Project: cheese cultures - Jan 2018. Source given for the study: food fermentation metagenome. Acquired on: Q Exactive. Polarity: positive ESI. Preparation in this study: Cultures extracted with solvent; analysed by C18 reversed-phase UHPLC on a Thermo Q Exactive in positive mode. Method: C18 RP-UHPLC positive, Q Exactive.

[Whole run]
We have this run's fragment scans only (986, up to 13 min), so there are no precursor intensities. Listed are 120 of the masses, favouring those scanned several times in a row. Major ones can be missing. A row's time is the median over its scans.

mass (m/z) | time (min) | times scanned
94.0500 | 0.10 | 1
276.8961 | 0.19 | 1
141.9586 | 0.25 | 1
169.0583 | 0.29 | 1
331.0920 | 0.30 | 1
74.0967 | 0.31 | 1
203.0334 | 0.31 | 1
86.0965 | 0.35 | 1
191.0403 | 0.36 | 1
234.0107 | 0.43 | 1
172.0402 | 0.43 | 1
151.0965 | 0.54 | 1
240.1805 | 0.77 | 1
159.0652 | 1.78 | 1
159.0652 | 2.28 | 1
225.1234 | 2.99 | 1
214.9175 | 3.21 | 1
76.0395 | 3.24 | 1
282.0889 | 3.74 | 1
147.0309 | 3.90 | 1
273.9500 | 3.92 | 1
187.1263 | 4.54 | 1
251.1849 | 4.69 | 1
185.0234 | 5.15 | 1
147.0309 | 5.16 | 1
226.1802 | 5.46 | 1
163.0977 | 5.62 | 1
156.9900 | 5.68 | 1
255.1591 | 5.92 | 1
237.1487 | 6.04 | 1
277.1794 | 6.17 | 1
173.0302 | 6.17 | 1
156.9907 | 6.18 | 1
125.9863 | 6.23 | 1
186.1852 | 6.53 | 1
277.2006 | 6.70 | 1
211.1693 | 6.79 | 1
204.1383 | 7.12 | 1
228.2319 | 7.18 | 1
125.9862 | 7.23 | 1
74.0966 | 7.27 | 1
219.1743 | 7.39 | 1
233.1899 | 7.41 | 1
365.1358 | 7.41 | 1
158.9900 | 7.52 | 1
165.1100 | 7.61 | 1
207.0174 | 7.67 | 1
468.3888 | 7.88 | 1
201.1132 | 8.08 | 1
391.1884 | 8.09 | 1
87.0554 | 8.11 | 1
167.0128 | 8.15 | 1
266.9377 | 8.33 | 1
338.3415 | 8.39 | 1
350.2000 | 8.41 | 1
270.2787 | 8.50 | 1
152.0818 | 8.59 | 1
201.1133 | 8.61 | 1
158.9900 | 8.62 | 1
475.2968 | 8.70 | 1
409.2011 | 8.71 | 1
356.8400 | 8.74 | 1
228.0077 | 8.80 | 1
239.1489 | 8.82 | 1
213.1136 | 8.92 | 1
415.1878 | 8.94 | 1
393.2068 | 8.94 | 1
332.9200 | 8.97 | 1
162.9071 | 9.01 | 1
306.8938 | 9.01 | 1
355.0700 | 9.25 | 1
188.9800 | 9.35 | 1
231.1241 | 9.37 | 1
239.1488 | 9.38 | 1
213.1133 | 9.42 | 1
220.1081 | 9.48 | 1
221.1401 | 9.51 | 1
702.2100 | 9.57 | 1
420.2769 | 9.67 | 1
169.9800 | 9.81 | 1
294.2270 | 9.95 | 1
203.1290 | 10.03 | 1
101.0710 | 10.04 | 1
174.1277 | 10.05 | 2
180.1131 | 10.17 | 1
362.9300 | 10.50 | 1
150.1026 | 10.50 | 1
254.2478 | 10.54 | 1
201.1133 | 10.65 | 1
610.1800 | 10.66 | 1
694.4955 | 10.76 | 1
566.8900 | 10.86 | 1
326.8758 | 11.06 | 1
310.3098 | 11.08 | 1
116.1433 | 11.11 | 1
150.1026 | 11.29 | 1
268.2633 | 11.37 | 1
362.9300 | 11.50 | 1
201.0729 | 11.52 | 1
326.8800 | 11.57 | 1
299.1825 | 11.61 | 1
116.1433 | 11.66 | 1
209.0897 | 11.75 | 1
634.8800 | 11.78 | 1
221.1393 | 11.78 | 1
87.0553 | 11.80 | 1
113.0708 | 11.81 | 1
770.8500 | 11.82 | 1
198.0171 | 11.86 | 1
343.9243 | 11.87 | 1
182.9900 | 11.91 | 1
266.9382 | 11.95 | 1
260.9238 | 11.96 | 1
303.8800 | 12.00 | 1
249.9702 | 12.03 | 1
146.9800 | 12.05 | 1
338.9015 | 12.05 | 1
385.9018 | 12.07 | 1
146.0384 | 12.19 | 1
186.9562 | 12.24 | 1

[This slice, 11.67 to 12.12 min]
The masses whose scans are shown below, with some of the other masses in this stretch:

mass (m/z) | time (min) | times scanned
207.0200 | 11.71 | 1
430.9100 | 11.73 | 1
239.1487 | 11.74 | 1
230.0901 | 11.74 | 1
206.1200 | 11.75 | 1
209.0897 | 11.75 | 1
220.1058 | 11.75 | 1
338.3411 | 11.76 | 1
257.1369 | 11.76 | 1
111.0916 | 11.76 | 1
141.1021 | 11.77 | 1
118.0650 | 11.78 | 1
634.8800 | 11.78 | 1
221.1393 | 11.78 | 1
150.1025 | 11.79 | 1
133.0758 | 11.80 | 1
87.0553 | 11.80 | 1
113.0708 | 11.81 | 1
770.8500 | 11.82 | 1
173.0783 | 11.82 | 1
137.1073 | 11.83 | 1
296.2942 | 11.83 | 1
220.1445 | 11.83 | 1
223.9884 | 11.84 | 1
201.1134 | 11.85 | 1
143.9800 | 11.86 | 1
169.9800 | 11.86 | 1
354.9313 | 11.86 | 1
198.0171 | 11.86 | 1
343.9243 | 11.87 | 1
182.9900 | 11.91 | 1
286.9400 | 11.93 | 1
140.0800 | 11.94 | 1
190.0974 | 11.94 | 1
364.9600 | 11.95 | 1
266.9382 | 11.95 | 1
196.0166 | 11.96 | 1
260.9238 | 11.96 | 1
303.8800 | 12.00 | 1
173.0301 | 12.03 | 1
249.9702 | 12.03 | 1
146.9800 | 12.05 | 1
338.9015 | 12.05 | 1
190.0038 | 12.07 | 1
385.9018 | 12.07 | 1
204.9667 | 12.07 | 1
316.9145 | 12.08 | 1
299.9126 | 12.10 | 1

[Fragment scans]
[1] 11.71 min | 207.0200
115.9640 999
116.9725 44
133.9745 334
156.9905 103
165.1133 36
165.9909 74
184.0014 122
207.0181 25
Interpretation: Likely inorganic or metal-containing ion. This scan alone may not settle the call. Confidence 0.78.

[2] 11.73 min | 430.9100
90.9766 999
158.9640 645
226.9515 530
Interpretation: Likely salt cluster ion. Confidence 0.80.

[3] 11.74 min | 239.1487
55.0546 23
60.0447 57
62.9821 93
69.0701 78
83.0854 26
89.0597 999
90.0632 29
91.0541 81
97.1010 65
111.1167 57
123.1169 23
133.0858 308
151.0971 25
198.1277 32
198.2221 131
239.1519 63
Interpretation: Tentatively pentaethylene glycol, OCCOCCOCCOCCOCCO (C10H22O6, [M+H]+). Confidence 0.68.
Ranked candidates for C10H22O6 [M+H]+: pentaethylene glycol, OCCOCCOCCOCCOCCO, p=0.68; 4-[2-[2-(2-hydroxyethoxy)ethoxy]ethoxy]butane-1,3-diol, OCCOCCOCCOCC(O)CCO, p=0.04; not listed, p=0.28
Peaks: 69.0701 C5H9+; 89.0597 C4H9O2+; 91.0541 C7H7+; 97.1010 C7H13+; 111.1167 C8H15+; 133.0858 C6H13O3+

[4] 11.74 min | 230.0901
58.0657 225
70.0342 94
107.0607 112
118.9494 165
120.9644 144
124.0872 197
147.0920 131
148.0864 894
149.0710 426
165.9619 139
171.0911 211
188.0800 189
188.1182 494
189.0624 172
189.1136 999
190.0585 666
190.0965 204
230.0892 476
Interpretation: Best ion formula, uncertain: C10H13N3NaO2+. Another ion of the same compound would help confirm this. Confidence 0.82.
Peaks: 58.0657 C3H8N+; 107.0607 C6H7N2+; 124.0872 C6H10N3+; 147.0920 C9H11N2+; 148.0864 C8H10N3+; 149.0710 C8H9N2O+; 188.0800 C8H11N3NaO+; 189.0624 C8H10N2NaO2+; 190.0585 C7H9N3NaO2+; 190.0965 C10H12N3O+; 230.0892 C10H13N3NaO2+ (precursor)

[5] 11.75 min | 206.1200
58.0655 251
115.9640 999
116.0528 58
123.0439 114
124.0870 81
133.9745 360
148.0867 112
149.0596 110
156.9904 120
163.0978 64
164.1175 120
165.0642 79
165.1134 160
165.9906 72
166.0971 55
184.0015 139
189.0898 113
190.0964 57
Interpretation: No confident formula. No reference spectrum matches.

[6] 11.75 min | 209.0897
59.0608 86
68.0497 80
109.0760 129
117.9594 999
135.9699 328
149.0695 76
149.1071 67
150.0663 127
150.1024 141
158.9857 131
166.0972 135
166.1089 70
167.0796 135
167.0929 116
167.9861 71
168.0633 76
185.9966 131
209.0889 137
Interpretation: Ion formula C8H14N2NaO3+; adduct and structure open. Another ion of the same compound would help confirm this. Some main peaks are unassigned, so the spectrum may be mixed.

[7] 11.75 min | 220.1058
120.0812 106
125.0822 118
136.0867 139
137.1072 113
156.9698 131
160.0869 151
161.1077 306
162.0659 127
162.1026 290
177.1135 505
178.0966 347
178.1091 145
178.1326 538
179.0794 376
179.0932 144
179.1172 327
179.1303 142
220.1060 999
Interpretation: No confident formula. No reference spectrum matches.

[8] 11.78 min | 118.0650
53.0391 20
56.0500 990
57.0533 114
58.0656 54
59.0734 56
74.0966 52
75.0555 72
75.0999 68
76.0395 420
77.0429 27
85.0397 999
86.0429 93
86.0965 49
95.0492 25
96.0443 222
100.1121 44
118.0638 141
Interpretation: Best ion formula, uncertain: C8H8N+.

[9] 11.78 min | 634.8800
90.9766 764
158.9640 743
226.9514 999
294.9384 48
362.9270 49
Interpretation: Likely salt cluster ion. Confidence 0.80.

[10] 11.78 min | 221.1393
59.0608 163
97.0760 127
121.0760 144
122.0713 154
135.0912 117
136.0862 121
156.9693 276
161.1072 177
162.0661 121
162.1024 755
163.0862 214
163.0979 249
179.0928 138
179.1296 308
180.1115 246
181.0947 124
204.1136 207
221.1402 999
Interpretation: Best ion formula, uncertain: C11H17N4O+. Confidence 0.59.
Peaks: 59.0608 C2H7N2+; 97.0760 C5H9N2+; 121.0760 C7H9N2+; 122.0713 C6H8N3+; 135.0912 C8H11N2+; 136.0862 C7H10N3+; 161.1072 C10H13N2+; 162.0661 C8H8N3O+; 162.1024 C9H12N3+; 163.0862 C9H11N2O+; 163.0979 C8H11N4+; 179.0928 C8H11N4O+; 179.1296 C9H15N4+; 204.1136 C11H14N3O+; 221.1402 C11H17N4O+ (precursor)

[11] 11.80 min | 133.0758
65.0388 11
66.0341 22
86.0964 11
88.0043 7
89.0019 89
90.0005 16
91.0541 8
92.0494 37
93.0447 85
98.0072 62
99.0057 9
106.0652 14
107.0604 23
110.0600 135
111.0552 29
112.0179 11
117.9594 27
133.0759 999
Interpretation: Ion formula C8H9N2+; adduct and structure open. Another ion of the same compound would help confirm this.

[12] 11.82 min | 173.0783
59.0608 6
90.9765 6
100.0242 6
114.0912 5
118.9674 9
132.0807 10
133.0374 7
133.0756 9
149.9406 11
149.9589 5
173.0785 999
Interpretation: Best ion formula, uncertain: C6H14NaO4+. This scan alone may not settle the call.

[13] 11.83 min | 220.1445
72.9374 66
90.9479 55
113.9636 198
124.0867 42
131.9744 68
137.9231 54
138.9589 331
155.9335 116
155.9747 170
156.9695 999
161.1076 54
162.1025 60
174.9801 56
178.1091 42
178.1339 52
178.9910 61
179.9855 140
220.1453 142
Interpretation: Best ion formula, uncertain: C12H18N3O+. This scan alone may not settle the call. Some main peaks are unassigned, so the spectrum may be mixed.

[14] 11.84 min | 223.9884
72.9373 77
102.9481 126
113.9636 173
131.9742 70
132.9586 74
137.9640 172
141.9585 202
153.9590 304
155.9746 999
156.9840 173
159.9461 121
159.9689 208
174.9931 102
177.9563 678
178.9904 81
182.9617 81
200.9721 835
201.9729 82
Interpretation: Likely inorganic or metal-containing ion. Confidence 0.80.

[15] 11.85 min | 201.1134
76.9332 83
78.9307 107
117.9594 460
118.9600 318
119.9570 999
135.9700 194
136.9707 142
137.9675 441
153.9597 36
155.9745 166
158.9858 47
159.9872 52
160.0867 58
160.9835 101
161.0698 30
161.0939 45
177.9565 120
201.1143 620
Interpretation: Likely inorganic or metal-containing ion. Confidence 0.80.

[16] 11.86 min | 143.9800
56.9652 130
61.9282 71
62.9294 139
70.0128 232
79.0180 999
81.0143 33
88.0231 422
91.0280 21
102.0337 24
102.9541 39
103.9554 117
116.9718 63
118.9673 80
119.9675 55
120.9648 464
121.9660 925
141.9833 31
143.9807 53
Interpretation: Likely inorganic or metal-containing ion. Confidence 0.80.

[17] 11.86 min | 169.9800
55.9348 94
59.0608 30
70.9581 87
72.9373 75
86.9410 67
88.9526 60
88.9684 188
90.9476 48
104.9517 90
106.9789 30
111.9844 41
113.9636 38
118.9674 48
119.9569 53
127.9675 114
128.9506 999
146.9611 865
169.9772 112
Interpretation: Likely inorganic or metal-containing ion. Confidence 0.80.

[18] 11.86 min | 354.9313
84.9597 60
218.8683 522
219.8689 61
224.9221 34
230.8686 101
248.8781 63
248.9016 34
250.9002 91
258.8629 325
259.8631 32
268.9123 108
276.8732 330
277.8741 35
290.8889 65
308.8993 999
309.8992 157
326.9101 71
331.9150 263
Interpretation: Likely inorganic or metal-containing ion. Confidence 0.80.

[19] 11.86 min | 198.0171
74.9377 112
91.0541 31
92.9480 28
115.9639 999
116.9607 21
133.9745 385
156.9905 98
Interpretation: Likely inorganic or metal-containing ion. Confidence 0.80.

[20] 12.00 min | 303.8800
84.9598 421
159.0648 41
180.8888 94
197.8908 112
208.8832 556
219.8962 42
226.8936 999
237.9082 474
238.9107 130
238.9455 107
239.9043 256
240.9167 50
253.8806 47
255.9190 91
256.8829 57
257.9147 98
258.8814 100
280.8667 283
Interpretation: Likely inorganic or metal-containing ion. Confidence 0.80.

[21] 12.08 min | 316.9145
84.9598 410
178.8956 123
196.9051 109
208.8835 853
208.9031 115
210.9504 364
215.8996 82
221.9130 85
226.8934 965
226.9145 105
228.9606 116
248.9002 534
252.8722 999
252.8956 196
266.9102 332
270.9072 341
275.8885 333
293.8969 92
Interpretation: Likely inorganic or metal-containing ion. Confidence 0.80.

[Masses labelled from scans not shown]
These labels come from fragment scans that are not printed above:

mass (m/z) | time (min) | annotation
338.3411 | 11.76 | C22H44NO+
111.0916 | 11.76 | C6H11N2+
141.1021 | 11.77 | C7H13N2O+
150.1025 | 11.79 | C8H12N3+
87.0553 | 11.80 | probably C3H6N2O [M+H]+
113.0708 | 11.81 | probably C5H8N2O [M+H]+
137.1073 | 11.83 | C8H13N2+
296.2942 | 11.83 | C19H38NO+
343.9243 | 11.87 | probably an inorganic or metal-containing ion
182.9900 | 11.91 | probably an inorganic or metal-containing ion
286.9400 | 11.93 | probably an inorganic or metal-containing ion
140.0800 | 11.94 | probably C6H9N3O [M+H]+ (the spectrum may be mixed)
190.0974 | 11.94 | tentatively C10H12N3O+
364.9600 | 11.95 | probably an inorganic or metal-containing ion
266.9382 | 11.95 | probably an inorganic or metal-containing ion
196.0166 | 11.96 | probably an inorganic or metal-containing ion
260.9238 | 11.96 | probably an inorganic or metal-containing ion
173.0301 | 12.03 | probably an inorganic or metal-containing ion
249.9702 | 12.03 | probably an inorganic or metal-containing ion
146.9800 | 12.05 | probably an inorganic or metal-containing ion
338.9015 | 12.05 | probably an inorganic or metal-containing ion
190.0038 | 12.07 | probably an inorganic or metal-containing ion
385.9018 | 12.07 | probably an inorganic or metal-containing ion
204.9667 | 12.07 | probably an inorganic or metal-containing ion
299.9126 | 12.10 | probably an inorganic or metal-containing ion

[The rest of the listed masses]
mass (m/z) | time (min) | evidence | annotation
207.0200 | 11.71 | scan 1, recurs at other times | probably an inorganic or metal-containing ion (perhaps background, or a peak's tail)
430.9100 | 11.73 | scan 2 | probably a salt cluster ion
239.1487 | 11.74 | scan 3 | tentatively pentaethylene glycol, C10H22O6 [M+H]+, usually a lab contaminant
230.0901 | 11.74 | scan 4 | tentatively C10H13N3NaO2+
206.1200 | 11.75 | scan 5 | unassigned
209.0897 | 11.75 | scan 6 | probably C8H14N2NaO3+ (the spectrum may be mixed)
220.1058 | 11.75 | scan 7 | unassigned
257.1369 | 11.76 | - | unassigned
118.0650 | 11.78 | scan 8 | tentatively C8H8N+
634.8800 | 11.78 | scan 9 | probably a salt cluster ion
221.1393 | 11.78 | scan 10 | tentatively C11H17N4O+
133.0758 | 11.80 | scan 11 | probably C8H9N2+
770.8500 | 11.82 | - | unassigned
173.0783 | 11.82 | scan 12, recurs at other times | tentatively C6H14NaO4+ (perhaps background, or a peak's tail)
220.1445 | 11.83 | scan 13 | tentatively C12H18N3O+ (the spectrum may be mixed)
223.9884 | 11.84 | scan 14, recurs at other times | probably an inorganic or metal-containing ion (perhaps background, or a peak's tail)
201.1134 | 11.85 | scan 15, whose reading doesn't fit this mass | unassigned
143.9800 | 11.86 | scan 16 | probably an inorganic or metal-containing ion
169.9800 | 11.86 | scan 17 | probably an inorganic or metal-containing ion
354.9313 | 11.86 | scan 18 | probably an inorganic or metal-containing ion
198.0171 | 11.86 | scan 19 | probably an inorganic or metal-containing ion
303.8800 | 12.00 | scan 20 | probably an inorganic or metal-containing ion
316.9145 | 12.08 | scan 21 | probably an inorganic or metal-containing ion